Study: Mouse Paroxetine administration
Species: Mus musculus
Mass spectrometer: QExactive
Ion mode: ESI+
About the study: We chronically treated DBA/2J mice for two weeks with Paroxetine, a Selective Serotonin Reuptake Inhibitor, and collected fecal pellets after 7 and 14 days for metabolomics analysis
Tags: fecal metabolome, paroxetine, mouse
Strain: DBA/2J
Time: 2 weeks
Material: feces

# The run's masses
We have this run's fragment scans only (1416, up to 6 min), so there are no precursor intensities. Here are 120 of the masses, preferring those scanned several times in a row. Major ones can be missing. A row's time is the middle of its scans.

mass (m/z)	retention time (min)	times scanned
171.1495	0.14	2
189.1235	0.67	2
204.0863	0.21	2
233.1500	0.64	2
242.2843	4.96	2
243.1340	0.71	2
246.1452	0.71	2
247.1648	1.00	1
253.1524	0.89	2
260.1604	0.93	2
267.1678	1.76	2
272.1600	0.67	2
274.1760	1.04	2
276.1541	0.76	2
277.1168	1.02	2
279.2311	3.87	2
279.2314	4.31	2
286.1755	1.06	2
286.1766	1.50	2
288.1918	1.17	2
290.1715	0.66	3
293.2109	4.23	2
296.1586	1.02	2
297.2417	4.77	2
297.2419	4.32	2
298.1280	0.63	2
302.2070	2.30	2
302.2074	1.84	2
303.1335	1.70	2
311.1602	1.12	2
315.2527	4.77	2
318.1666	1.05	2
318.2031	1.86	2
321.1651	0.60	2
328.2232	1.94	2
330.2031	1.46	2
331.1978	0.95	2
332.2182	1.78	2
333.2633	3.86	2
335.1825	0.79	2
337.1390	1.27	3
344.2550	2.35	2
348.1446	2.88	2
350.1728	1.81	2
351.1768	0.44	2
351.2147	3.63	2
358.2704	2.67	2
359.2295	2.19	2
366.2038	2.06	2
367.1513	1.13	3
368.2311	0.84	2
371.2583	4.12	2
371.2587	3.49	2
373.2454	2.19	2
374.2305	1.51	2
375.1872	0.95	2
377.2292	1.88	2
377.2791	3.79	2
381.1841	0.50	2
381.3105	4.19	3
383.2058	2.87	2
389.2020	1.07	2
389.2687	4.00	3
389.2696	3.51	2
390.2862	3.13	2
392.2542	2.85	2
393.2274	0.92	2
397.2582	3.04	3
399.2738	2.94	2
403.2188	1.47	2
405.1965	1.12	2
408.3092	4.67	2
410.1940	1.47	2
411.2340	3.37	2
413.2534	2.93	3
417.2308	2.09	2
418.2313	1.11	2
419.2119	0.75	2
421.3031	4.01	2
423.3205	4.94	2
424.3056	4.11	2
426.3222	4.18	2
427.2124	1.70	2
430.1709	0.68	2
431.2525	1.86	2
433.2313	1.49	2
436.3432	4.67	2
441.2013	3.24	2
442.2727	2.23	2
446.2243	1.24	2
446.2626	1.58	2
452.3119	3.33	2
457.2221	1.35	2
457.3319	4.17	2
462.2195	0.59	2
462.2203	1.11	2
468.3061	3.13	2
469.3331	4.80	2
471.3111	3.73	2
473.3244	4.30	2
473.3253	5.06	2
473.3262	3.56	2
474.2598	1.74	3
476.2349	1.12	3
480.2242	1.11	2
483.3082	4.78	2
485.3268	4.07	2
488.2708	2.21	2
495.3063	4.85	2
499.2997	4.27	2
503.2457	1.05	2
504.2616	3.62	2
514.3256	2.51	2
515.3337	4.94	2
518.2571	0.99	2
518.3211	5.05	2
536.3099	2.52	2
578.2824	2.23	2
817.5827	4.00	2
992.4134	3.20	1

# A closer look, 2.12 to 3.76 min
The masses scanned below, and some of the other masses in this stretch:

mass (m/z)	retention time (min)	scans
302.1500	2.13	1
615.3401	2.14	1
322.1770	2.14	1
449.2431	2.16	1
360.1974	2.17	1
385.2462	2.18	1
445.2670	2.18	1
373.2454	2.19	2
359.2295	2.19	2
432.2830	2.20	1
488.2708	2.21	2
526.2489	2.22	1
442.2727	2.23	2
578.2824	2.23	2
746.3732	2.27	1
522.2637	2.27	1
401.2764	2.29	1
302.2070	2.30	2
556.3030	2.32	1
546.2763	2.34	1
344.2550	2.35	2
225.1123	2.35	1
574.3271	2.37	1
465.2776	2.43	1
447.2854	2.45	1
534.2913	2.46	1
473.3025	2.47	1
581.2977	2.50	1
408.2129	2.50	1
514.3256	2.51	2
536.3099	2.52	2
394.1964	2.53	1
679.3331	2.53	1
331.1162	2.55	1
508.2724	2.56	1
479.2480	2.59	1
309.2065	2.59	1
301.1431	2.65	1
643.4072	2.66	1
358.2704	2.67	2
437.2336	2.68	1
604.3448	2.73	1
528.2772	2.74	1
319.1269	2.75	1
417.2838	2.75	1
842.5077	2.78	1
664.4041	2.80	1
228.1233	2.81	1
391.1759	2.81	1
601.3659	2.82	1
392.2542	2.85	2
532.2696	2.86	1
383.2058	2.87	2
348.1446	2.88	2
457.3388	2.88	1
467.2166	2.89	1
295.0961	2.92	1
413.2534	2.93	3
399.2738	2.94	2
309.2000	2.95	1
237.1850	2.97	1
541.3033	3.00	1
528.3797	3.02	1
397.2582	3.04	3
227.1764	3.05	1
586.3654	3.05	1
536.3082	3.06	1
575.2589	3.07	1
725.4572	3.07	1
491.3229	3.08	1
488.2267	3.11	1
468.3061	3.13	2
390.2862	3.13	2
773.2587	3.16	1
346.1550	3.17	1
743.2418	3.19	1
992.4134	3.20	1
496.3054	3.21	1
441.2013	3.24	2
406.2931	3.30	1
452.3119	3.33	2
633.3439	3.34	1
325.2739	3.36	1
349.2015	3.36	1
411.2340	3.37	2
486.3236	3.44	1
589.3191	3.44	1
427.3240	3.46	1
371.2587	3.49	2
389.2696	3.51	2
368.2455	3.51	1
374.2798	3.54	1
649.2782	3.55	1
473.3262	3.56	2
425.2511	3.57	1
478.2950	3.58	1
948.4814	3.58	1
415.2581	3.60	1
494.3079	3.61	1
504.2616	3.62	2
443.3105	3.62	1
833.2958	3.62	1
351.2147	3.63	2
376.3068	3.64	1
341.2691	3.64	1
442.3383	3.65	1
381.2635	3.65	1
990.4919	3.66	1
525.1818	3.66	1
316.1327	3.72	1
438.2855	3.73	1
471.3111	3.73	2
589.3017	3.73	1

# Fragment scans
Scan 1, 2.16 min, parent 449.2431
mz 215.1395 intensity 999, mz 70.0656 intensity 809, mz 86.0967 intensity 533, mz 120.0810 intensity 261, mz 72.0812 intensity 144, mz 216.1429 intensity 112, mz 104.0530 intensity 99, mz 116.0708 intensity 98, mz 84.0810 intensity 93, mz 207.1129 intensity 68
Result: Likely formula C22H32N4O6 ([M+H]+, ion C22H33N4O6+). Estimated probability 0.99. Likely class: Polypeptides.
Annotated peaks:
- 215.1395 C10H19N2O3+
- 207.1129 C11H15N2O2+
- 116.0708 C5H10NO2+
- 86.0967 C5H12N+
- 84.0810 C5H10N+
- 72.0812 C4H10N+
- 70.0656 C4H8N+
Chance of each structure for C22H32N4O6 [M+H]+:
- 0.17 CC(C)C(NC(=O)C1CCCN1C(=O)C(CO)NC(=O)C(N)Cc1ccccc1)C(=O)O (in silico)
- 0.03 CC(C)C(NC(=O)C1CCCN1C(=O)C(Cc1ccccc1)NC(=O)C(N)CO)C(=O)O (in silico)
- 0.80 none of these

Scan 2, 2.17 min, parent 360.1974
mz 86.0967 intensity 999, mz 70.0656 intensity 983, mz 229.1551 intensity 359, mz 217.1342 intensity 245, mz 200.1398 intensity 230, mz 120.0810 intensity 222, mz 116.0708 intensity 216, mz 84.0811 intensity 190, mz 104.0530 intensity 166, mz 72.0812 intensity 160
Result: Ion formula probably C16H30N3O4S+. This scan alone may not settle the call. Estimated probability 0.66.
Annotated peaks:
- 229.1551 C11H21N2O3+
- 217.1342 C13H17N2O+
- 200.1398 C9H18N3O2+
- 116.0708 C5H10NO2+
- 104.0530 C4H10NS+
- 86.0967 C5H12N+
- 84.0811 C5H10N+
- 72.0812 C4H10N+
- 70.0656 C4H8N+

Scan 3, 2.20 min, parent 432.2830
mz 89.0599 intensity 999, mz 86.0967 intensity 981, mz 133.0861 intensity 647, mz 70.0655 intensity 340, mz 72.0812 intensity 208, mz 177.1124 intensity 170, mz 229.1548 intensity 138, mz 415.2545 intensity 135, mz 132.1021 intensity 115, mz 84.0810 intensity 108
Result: Composition C18H42NO10+; not identified further. Estimated probability 1.00. Likely class: Organooxygen compounds.
Annotated peaks:
- 415.2545 C18H39O10+ (loss of NH3)
- 177.1124 C8H17O4+
- 133.0861 C6H13O3+
- 89.0599 C4H9O2+

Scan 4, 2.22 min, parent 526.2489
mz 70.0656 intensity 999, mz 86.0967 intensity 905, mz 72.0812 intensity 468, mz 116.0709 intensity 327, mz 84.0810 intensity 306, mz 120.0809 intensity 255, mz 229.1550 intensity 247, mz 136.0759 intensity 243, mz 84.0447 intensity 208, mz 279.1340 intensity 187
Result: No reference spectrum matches. No confident formula. Small ions: 116.0709 C5H10NO2+, 86.0967 C5H12N+, 84.0810 C5H10N+, 84.0447 C4H6NO+, 72.0812 C4H10N+, 70.0656 C4H8N+.

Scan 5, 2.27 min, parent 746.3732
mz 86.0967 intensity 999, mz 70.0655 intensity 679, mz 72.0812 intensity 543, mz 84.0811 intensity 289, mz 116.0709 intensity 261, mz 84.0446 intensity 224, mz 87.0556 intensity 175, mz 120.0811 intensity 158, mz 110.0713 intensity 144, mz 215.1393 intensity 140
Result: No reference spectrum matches. No confident formula. Small ions: 116.0709 C5H10NO2+, 87.0556 C3H7N2O+, 86.0967 C5H12N+, 84.0811 C5H10N+, 84.0446 C4H6NO+, 72.0812 C4H10N+, 70.0655 C4H8N+.

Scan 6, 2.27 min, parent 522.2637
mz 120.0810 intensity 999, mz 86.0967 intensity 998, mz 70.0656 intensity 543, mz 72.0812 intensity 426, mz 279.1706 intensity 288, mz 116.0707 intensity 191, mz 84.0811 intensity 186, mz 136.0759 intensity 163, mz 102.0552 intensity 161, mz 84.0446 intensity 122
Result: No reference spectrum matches. No confident formula. Small ions: 116.0707 C5H10NO2+, 102.0552 C4H8NO2+, 86.0967 C5H12N+, 84.0811 C5H10N+, 84.0446 C4H6NO+, 72.0812 C4H10N+, 70.0656 C4H8N+.

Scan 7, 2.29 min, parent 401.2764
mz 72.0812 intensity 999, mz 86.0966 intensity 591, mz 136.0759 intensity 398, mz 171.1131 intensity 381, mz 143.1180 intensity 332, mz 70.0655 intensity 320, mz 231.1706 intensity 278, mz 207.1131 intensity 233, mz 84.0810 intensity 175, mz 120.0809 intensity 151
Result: [M+H]+ of C19H36N4O5; a weak lead is CCC(C)C(NC(=O)C(NC(=O)C(C)NC(=O)C(N)C(C)C)C(C)C)C(=O)O or something close to it. Estimated probability 0.51.
Annotated peaks:
- 231.1706 C11H23N2O3+
- 207.1131 C11H15N2O2+
- 171.1131 C8H15N2O2+
- 143.1180 C7H15N2O+
- 136.0759 C8H10NO+
- 86.0966 C5H12N+
- 84.0810 C5H10N+
- 72.0812 C4H10N+
- 70.0655 C4H8N+

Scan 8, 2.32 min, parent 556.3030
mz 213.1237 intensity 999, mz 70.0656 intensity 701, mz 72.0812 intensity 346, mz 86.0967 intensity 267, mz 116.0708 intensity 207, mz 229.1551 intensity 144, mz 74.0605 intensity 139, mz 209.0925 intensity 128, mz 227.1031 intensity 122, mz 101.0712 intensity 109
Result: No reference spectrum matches. No confident formula. Small ions: 116.0708 C5H10NO2+, 101.0712 C4H9N2O+, 86.0967 C5H12N+, 74.0605 C3H8NO+, 72.0812 C4H10N+, 70.0656 C4H8N+.

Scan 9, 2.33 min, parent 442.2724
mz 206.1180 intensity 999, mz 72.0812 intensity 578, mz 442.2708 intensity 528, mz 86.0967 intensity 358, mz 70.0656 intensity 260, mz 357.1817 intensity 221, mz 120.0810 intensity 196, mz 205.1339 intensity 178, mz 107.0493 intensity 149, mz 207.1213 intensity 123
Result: Likely formula C25H35N3O4 ([M+H]+, ion C25H36N3O4+). Estimated probability 0.83.
Annotated peaks:
- 442.2708 precursor
- 357.1817 C20H25N2O4+ (loss of C5H11N)
- 206.1180 C12H16NO2+
- 205.1339 C12H17N2O+
- 107.0493 C7H7O+
- 86.0967 C5H12N+
- 72.0812 C4H10N+
- 70.0656 C4H8N+
Chance of each structure for C25H35N3O4 [M+H]+:
- 0.09 NCCCCN(CCCNC(=O)CCc1ccc(O)cc1)C(=O)CCc1ccc(O)cc1 (in silico)
- 0.05 O=C(CCc1ccc(O)cc1)NCCCCNCCCNC(=O)CCc1ccc(O)cc1 (in silico)
- 0.86 none of these

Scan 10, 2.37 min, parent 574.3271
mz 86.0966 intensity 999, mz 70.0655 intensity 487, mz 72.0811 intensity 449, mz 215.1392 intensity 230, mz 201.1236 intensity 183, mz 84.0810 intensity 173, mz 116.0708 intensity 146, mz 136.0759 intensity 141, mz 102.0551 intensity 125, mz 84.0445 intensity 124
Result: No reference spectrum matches. No confident formula. Small ions: 116.0708 C5H10NO2+, 102.0551 C4H8NO2+, 86.0966 C5H12N+, 84.0810 C5H10N+, 84.0445 C4H6NO+, 72.0811 C4H10N+, 70.0655 C4H8N+.

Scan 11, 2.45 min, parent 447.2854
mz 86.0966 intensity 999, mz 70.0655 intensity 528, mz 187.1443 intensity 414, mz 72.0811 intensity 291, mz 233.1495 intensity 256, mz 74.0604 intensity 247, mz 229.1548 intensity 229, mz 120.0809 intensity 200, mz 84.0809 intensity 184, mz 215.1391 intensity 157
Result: Likely formula C20H38N4O7 ([M+H]+, ion C20H39N4O7+). Estimated probability 0.85.
Annotated peaks:
- 233.1495 C10H21N2O4+
- 229.1548 C11H21N2O3+
- 215.1391 C10H19N2O3+
- 187.1443 C9H19N2O2+
- 86.0966 C5H12N+
- 84.0809 C5H10N+
- 74.0604 C3H8NO+
- 72.0811 C4H10N+
- 70.0655 C4H8N+

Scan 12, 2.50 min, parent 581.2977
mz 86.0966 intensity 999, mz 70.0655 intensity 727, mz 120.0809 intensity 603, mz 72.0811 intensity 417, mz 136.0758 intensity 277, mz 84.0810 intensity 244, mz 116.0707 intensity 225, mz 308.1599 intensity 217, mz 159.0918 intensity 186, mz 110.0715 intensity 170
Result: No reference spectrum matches. No confident formula. Small ions: 159.0918 C10H11N2+, 116.0707 C5H10NO2+, 86.0966 C5H12N+, 84.0810 C5H10N+, 72.0811 C4H10N+, 70.0655 C4H8N+.

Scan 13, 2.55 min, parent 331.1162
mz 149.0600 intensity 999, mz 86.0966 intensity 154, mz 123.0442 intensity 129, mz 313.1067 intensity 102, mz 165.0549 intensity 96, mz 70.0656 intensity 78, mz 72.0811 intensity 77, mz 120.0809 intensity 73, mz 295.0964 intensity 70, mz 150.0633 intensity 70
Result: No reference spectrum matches. No confident formula. Neutral losses: H2O to 313.1067. Small ions: 86.0966 C5H12N+, 72.0811 C4H10N+, 70.0656 C4H8N+.

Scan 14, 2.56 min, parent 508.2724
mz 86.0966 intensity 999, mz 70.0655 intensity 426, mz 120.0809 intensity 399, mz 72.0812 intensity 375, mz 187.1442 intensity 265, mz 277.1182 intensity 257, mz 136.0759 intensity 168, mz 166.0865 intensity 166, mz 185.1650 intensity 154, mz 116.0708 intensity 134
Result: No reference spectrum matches. No confident formula. Small ions: 116.0708 C5H10NO2+, 86.0966 C5H12N+, 72.0812 C4H10N+, 70.0655 C4H8N+.

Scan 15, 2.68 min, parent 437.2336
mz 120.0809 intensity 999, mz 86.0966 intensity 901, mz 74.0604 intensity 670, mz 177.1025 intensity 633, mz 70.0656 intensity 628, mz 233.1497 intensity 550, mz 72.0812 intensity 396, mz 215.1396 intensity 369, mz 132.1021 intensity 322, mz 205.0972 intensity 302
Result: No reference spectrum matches. No confident formula. Small ions: 86.0966 C5H12N+, 74.0604 C3H8NO+, 72.0812 C4H10N+, 70.0656 C4H8N+.

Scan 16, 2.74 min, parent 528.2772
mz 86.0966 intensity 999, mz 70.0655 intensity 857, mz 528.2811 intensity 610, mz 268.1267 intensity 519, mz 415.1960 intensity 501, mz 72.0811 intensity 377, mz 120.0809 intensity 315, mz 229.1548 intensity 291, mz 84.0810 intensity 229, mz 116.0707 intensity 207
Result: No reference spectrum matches. No confident formula. Small ions: 116.0707 C5H10NO2+, 86.0966 C5H12N+, 84.0810 C5H10N+, 72.0811 C4H10N+, 70.0655 C4H8N+.

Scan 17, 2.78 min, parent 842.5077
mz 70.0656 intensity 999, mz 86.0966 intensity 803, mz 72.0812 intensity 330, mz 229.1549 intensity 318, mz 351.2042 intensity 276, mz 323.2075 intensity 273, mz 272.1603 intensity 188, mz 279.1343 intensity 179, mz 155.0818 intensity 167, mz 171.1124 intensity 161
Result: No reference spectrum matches. No confident formula. Small ions: 86.0966 C5H12N+, 72.0812 C4H10N+, 70.0656 C4H8N+.

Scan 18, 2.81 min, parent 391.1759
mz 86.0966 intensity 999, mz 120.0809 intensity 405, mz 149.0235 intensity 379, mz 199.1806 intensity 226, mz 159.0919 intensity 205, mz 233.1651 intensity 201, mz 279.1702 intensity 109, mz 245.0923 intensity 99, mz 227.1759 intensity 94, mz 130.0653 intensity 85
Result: Likely H-trp-trp-oh, NC(Cc1c[nH]c2ccccc12)C(=O)NC(Cc1c[nH]c2ccccc12)C(=O)O or a close isomer (C22H22N4O3, [M+H]+). Estimated probability 0.81. Likely class: Carboxylic acids and derivatives. This scan alone may not settle the call.
Annotated peaks:
- 245.0923 C13H13N2O3+
- 159.0919 C10H11N2+
- 149.0235 C8H5O3+
- 130.0653 C9H8N+
- 86.0966 C5H12N+

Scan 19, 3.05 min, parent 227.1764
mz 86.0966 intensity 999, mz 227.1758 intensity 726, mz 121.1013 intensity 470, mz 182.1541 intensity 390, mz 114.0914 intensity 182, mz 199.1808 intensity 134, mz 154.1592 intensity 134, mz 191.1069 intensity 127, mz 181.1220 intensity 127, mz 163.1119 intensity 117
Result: Ion formula probably C12H23N2O2+. Estimated probability 0.84. Likely class: Carboxylic acids and derivatives.
Annotated peaks:
- 227.1758 precursor
- 199.1808 C11H23N2O+ (loss of CO)
- 182.1541 C11H20NO+ (loss of CH3NO)
- 181.1220 C11H17O2+ (loss of CH6N2)
- 163.1119 C11H15O+
- 154.1592 C10H20N+ (loss of C2H3NO2)
- 121.1013 C9H13+
- 114.0914 C6H12NO+
- 86.0966 C5H12N+
Chance of each structure:
- 0.26 Leucylleucine, CC(C)CC(N)C(=O)NC(CC(C)C)C(=O)O as [M+H-H2O]+
- 0.16 Cyclo(L-leucyl-leucyl), CC(C)CC1NC(=O)C(CC(C)C)NC1=O as [M+H]+
- 0.12 Cyclo-(Leu-Ile), CCC(C)C1N=C(O)C(CC(C)C)N=C1O as [M+H]+
- 0.46 none of these

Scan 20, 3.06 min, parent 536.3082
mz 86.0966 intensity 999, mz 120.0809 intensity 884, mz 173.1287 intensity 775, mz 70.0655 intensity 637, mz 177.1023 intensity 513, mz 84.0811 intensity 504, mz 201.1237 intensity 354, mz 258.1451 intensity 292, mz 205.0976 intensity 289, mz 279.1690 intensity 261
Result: Ion formula probably C26H42N5O7+. This ion alone may not settle the call. Estimated probability 0.81.
Annotated peaks:
- 258.1451 C11H20N3O4+
- 205.0976 C11H13N2O2+
- 201.1237 C9H17N2O3+
- 177.1023 C10H13N2O+
- 173.1287 C8H17N2O2+
- 86.0966 C5H12N+
- 84.0811 C5H10N+
- 70.0655 C4H8N+

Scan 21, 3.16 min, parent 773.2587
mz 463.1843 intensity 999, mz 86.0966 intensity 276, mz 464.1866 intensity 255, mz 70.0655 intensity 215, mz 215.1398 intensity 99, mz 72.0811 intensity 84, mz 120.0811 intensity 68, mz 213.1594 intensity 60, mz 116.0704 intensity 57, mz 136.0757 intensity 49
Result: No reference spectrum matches. No confident formula. Small ions: 116.0704 C5H10NO2+, 86.0966 C5H12N+, 72.0811 C4H10N+, 70.0655 C4H8N+.

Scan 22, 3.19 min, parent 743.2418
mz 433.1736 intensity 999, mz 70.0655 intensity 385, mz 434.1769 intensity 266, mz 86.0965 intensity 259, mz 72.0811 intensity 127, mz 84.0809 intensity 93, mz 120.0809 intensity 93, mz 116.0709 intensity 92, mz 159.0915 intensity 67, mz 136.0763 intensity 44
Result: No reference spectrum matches. No confident formula. Small ions: 159.0915 C10H11N2+, 116.0709 C5H10NO2+, 86.0965 C5H12N+, 84.0809 C5H10N+, 72.0811 C4H10N+, 70.0655 C4H8N+.

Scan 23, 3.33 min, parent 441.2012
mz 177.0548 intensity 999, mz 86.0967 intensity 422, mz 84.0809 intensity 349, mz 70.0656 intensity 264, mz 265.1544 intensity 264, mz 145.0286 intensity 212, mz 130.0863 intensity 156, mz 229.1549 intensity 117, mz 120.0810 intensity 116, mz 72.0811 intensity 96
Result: [M+H]+ of C24H28N2O6, probably Diferuloyl putrescine, COc1cc(C=CC(=O)NCCCCNC(=O)C=Cc2ccc(O)c(OC)c2)ccc1O. Estimated probability 0.88.
Annotated peaks:
- 265.1544 C14H21N2O3+ (*NCCCCNC(=O)C=Cc1ccc(O)c(OC)c1)
- 229.1549 C11H21N2O3+
- 177.0548 C10H9O3+ feruloyl acylium
- 145.0286 C9H5O2+
- 130.0863 C6H12NO2+
- 86.0967 C5H12N+
- 84.0809 C5H10N+
- 72.0811 C4H10N+
- 70.0656 C4H8N+
Chance of each structure for C24H28N2O6 [M+H]+:
- 0.88 Diferuloyl putrescine, COc1cc(C=CC(=O)NCCCCNC(=O)C=Cc2ccc(O)c(OC)c2)ccc1O
- 0.12 none of these

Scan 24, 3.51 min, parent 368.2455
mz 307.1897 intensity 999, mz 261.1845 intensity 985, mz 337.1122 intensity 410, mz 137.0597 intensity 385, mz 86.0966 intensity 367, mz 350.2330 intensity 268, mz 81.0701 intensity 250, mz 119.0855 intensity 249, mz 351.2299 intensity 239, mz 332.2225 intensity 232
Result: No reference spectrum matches. No confident formula. Small ions: 119.0855 C9H11+, 86.0966 C5H12N+, 81.0701 C6H9+.

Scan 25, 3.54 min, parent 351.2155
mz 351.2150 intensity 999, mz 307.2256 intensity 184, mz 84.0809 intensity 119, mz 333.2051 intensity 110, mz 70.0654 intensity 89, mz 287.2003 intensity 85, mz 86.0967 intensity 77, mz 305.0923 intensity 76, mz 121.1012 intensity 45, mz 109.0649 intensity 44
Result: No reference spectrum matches. No confident formula. Neutral losses: H2O to 333.2051, CO2 to 307.2256, CH2O2 + H2O to 287.2003. Small ions: 121.1012 C9H13+, 86.0967 C5H12N+, 84.0809 C5H10N+, 70.0654 C4H8N+.

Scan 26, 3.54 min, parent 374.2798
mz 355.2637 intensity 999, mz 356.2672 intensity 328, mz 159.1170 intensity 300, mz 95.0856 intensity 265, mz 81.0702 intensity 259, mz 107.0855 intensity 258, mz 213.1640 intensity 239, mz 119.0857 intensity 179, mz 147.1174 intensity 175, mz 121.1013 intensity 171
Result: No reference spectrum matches. No confident formula. Small ions: 159.1170 C12H15+, 147.1174 C11H15+, 121.1013 C9H13+, 119.0857 C9H11+, 107.0855 C8H11+, 95.0856 C7H11+, 81.0702 C6H9+.

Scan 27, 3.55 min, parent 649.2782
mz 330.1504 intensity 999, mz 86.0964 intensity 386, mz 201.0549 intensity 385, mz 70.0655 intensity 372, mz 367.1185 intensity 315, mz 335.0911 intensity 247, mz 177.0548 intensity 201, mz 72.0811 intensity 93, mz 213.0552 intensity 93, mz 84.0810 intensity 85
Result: Likely formula C35H40N2O10 ([M+H]+, ion C35H41N2O10+). This scan alone may not settle the call. Estimated probability 0.78.
Annotated peaks:
- 367.1185 C21H19O6+
- 335.0911 C20H15O5+
- 330.1504 C22H20NO2+
- 213.0552 C13H9O3+
- 201.0549 C12H9O3+
- 177.0548 C10H9O3+
- 86.0964 C5H12N+
- 84.0810 C5H10N+
- 72.0811 C4H10N+
- 70.0655 C4H8N+

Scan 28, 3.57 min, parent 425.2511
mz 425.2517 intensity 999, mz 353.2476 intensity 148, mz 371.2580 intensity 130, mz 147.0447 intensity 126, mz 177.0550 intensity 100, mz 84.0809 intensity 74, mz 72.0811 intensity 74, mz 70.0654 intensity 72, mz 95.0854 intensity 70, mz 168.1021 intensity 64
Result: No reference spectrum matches. No confident formula. Small ions: 95.0854 C7H11+, 84.0809 C5H10N+, 72.0811 C4H10N+, 70.0654 C4H8N+.

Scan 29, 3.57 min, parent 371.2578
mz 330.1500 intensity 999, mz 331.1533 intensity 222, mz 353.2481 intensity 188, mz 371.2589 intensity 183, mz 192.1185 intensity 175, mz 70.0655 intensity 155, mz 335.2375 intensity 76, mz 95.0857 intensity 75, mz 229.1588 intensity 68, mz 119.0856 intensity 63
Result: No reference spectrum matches. No confident formula. Neutral losses: H2O to 353.2481. Small ions: 119.0856 C9H11+, 95.0857 C7H11+, 70.0655 C4H8N+.

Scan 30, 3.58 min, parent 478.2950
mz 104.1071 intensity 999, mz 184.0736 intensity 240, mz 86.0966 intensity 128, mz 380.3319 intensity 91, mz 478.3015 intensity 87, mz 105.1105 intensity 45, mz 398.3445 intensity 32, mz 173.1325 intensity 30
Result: Tentatively the lipid LPC 15:2 (C23H44NO7P, [M+H]+). This scan alone may not settle the call. Estimated probability 0.75.
Annotated peaks:
- 184.0736 C5H15NO4P+
- 104.1071 C5H14NO+
- 86.0966 C5H12N+

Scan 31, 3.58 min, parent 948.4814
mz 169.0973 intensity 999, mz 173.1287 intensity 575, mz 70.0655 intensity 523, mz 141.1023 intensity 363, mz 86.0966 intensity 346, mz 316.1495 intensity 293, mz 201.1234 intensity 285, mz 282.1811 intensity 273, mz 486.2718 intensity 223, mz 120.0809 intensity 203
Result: Ion formula probably C47H66N9O12+. Estimated probability 0.87.
Annotated peaks:
- 282.1811 C14H24N3O3+
- 201.1234 C9H17N2O3+
- 173.1287 C8H17N2O2+
- 169.0973 C8H13N2O2+
- 141.1023 C7H13N2O+
- 86.0966 C5H12N+
- 70.0655 C4H8N+

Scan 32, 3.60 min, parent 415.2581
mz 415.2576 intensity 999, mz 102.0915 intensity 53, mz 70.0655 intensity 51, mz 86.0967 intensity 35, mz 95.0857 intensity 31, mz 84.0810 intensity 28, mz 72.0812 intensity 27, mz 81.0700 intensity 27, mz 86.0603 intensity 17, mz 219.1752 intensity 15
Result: Ion formula probably C22H36N2NaO4+. This ion alone may not settle the call. Estimated probability 0.67.
Annotated peaks:
- 415.2576 precursor
- 219.1752 C15H23O+
- 102.0915 C5H12NO+
- 95.0857 C7H11+
- 86.0967 C5H12N+
- 86.0603 C4H8NO+
- 84.0810 C5H10N+
- 81.0700 C6H9+
- 72.0812 C4H10N+
- 70.0655 C4H8N+

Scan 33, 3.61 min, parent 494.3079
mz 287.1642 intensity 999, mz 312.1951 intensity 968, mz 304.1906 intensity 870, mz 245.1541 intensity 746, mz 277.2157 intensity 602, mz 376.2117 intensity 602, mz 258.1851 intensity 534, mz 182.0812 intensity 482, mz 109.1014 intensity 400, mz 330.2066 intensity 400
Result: Likely formula C27H43NO7 ([M+H]+, ion C27H44NO7+). This scan alone may not settle the call. Estimated probability 0.78.
Annotated peaks:
- 376.2117 C21H30NO5+
- 330.2066 C20H28NO3+
- 312.1951 C17H28O5+•
- 304.1906 C18H26NO3+
- 287.1642 C18H23O3+
- 277.2157 C18H29O2+
- 258.1851 C17H24NO+
- 245.1541 C16H21O2+
- 182.0812 C9H12NO3+
- 109.1014 C8H13+

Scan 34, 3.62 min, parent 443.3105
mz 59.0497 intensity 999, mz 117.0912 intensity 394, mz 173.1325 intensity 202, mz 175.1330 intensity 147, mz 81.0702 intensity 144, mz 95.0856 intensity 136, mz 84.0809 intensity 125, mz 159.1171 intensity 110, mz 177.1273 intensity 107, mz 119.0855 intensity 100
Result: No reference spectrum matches. Formula candidates: C23H43N2O6+ 0.27. Small ions: 173.1325 C13H17+, 159.1171 C12H15+, 119.0855 C9H11+, 95.0856 C7H11+, 84.0809 C5H10N+, 81.0702 C6H9+, 59.0497 C3H7O+.

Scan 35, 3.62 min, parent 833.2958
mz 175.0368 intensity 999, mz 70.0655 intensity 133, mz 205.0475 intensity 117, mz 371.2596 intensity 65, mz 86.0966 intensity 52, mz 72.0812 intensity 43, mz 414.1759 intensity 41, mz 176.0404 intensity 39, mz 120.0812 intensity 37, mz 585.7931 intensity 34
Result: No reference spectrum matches. No confident formula. Small ions: 86.0966 C5H12N+, 70.0655 C4H8N+.

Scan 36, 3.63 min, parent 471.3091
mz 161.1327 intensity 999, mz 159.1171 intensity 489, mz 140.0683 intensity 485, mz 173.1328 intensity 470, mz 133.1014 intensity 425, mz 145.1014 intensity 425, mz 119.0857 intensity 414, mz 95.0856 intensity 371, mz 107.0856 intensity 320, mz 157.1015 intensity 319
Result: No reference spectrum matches. No confident formula. Small ions: 173.1328 C13H17+, 161.1327 C12H17+, 159.1171 C12H15+, 157.1015 C12H13+, 145.1014 C11H13+, 133.1014 C10H13+, 119.0857 C9H11+, 107.0856 C8H11+, 95.0856 C7H11+.

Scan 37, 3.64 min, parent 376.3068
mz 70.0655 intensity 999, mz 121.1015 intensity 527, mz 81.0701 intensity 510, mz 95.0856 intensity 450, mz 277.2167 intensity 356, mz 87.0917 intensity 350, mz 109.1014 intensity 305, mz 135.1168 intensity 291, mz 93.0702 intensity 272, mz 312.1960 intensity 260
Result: Ion formula probably C20H42NO5+. This ion alone may not settle the call. Estimated probability 0.81.
Annotated peaks:
- 277.2167 C18H29O2+
- 135.1168 C10H15+
- 121.1015 C9H13+
- 109.1014 C8H13+
- 95.0856 C7H11+
- 93.0702 C7H9+
- 81.0701 C6H9+

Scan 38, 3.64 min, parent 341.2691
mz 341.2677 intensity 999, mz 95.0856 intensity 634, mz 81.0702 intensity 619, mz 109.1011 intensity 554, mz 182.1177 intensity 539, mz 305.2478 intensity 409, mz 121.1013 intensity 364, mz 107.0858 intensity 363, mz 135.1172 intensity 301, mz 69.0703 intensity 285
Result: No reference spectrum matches. No confident formula. Neutral losses: 2 H2O to 305.2478. Small ions: 135.1172 C10H15+, 121.1013 C9H13+, 109.1011 C8H13+, 107.0858 C8H11+, 95.0856 C7H11+, 81.0702 C6H9+, 69.0703 C5H9+.

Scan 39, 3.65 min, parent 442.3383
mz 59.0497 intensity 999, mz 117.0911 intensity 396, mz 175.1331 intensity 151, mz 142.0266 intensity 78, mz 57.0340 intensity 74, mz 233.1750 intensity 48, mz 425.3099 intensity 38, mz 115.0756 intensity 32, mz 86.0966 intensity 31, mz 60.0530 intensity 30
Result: [M+NH4]+ of C21H44O8, probably PPG (7), CC(O)COC(C)COC(C)COC(C)COC(C)COC(C)COC(C)CO. Estimated probability 0.85. Likely class: Organooxygen compounds.
Annotated peaks:
- 233.1750 C12H25O4+
- 175.1331 C9H19O3+
- 117.0911 C6H13O2+
- 59.0497 C3H7O+
- 57.0340 C3H5O+
Chance of each structure for C21H44O8 [M+NH4]+:
- 0.85 PPG (7), CC(O)COC(C)COC(C)COC(C)COC(C)COC(C)COC(C)CO
- 0.03 CC(O)COCC(C)OCC(C)OCC(C)OCC(C)OCC(C)OCC(C)O
- 0.12 none of these

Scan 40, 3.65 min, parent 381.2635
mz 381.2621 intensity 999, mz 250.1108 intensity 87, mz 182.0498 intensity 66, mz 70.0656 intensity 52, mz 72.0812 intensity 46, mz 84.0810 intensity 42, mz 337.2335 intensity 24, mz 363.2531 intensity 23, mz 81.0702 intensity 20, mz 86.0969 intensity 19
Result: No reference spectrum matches. No confident formula. Neutral losses: H2O to 363.2531. Small ions: 86.0969 C5H12N+, 84.0810 C5H10N+, 81.0702 C6H9+, 72.0812 C4H10N+, 70.0656 C4H8N+.

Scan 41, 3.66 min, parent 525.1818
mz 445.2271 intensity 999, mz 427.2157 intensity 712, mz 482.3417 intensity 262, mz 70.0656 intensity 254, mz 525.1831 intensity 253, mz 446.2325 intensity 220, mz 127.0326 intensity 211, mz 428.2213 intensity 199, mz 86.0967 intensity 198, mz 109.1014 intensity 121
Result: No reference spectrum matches. No confident formula. Neutral losses: SO3 to 445.2271. Small ions: 109.1014 C8H13+, 86.0967 C5H12N+, 70.0656 C4H8N+.

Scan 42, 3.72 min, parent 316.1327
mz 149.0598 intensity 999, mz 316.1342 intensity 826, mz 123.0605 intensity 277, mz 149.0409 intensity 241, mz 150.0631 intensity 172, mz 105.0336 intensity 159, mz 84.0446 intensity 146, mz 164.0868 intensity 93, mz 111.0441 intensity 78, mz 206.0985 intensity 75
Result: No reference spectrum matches. No confident formula. Small ions: 84.0446 C4H6NO+.

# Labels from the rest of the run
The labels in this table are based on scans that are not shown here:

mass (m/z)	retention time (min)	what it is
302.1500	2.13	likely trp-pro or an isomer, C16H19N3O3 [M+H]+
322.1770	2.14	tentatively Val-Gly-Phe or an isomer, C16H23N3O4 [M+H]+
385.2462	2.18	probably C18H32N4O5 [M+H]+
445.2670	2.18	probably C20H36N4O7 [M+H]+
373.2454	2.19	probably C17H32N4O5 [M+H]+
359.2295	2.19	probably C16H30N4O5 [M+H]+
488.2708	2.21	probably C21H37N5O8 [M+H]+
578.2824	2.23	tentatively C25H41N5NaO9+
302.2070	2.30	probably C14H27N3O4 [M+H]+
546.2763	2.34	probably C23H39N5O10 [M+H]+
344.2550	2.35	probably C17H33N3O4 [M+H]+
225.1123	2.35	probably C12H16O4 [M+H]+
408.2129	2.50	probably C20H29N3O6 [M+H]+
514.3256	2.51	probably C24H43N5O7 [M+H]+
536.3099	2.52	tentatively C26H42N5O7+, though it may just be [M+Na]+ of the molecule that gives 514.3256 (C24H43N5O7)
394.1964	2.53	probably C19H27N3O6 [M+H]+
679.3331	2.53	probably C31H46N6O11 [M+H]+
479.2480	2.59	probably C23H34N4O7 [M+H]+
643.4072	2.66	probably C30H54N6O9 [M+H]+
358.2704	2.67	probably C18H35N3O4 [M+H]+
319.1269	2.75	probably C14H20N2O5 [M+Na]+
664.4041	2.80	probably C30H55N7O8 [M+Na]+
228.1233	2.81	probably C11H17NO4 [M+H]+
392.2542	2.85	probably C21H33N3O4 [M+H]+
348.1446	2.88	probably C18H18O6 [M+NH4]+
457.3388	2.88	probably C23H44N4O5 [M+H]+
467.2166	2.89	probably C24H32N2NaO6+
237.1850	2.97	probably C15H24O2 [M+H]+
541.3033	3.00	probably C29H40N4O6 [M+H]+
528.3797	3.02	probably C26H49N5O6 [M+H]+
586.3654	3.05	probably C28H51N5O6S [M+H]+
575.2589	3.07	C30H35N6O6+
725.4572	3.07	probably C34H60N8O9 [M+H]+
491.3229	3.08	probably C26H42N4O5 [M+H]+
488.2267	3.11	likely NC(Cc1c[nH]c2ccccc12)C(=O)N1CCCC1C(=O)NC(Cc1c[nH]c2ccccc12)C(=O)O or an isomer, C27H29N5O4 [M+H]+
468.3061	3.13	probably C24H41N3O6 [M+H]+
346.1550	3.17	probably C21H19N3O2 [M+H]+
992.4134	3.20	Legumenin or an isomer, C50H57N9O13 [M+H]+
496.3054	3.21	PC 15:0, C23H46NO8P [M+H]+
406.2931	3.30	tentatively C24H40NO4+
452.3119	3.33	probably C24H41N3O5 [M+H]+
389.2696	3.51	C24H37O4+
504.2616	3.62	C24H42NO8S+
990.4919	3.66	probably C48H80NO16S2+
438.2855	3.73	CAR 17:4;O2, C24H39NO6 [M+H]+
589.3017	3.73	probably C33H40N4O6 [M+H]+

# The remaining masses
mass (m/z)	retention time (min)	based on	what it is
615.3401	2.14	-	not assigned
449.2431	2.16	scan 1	probably C22H32N4O6 [M+H]+
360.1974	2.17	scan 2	tentatively C16H30N3O4S+
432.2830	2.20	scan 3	C18H42NO10+
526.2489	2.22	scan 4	not assigned
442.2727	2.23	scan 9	probably C25H35N3O4 [M+H]+
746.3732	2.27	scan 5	not assigned
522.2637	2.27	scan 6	not assigned
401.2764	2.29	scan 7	tentatively CCC(C)C(NC(=O)C(NC(=O)C(C)NC(=O)C(N)C(C)C)C(C)C)C(=O)O or an isomer, C19H36N4O5 [M+H]+
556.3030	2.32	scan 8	not assigned
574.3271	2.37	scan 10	not assigned
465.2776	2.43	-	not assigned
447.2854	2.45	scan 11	probably C20H38N4O7 [M+H]+
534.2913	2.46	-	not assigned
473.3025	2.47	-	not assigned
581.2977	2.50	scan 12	not assigned
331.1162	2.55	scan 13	not assigned
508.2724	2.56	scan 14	not assigned
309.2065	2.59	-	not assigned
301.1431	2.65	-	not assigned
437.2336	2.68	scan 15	not assigned
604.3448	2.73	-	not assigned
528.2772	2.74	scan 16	not assigned
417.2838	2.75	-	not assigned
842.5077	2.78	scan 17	not assigned
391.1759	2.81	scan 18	likely H-trp-trp-oh or an isomer, C22H22N4O3 [M+H]+
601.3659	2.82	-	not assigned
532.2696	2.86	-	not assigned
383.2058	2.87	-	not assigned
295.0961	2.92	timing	probably [M+H-2H2O]+ of the molecule that gives 348.1446 (C18H18O6)
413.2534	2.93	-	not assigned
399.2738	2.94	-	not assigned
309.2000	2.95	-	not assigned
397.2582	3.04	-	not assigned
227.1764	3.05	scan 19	tentatively C12H23N2O2+
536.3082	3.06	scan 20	tentatively C26H42N5O7+
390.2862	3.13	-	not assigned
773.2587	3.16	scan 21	not assigned
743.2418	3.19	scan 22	not assigned
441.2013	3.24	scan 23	likely Diferuloyl putrescine, C24H28N2O6 [M+H]+
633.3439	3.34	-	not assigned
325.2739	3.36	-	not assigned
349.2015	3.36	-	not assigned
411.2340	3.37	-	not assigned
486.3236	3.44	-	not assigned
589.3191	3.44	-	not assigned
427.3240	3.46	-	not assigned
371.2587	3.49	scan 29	not assigned
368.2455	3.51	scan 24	not assigned
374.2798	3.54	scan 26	not assigned
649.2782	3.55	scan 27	probably C35H40N2O10 [M+H]+
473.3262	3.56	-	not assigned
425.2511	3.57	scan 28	not assigned
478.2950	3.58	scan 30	tentatively LPC 15:2, C23H44NO7P [M+H]+
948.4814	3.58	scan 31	tentatively C47H66N9O12+
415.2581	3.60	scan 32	tentatively C22H36N2NaO4+
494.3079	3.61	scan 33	probably C27H43NO7 [M+H]+
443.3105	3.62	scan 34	not assigned
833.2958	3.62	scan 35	not assigned
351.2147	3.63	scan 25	not assigned
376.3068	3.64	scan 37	tentatively C20H42NO5+
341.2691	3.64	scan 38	not assigned
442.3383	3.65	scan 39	likely PPG (7), C21H44O8 [M+NH4]+, usually a lab contaminant
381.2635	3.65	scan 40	not assigned
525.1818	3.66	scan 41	not assigned
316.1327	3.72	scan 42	not assigned
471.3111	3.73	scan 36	not assigned

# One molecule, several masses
- At 2.88 min, 2 masses probably come from one molecule, C18H18O6: 348.1446 [M+NH4]+ and 295.0961 [M+H-2H2O]+.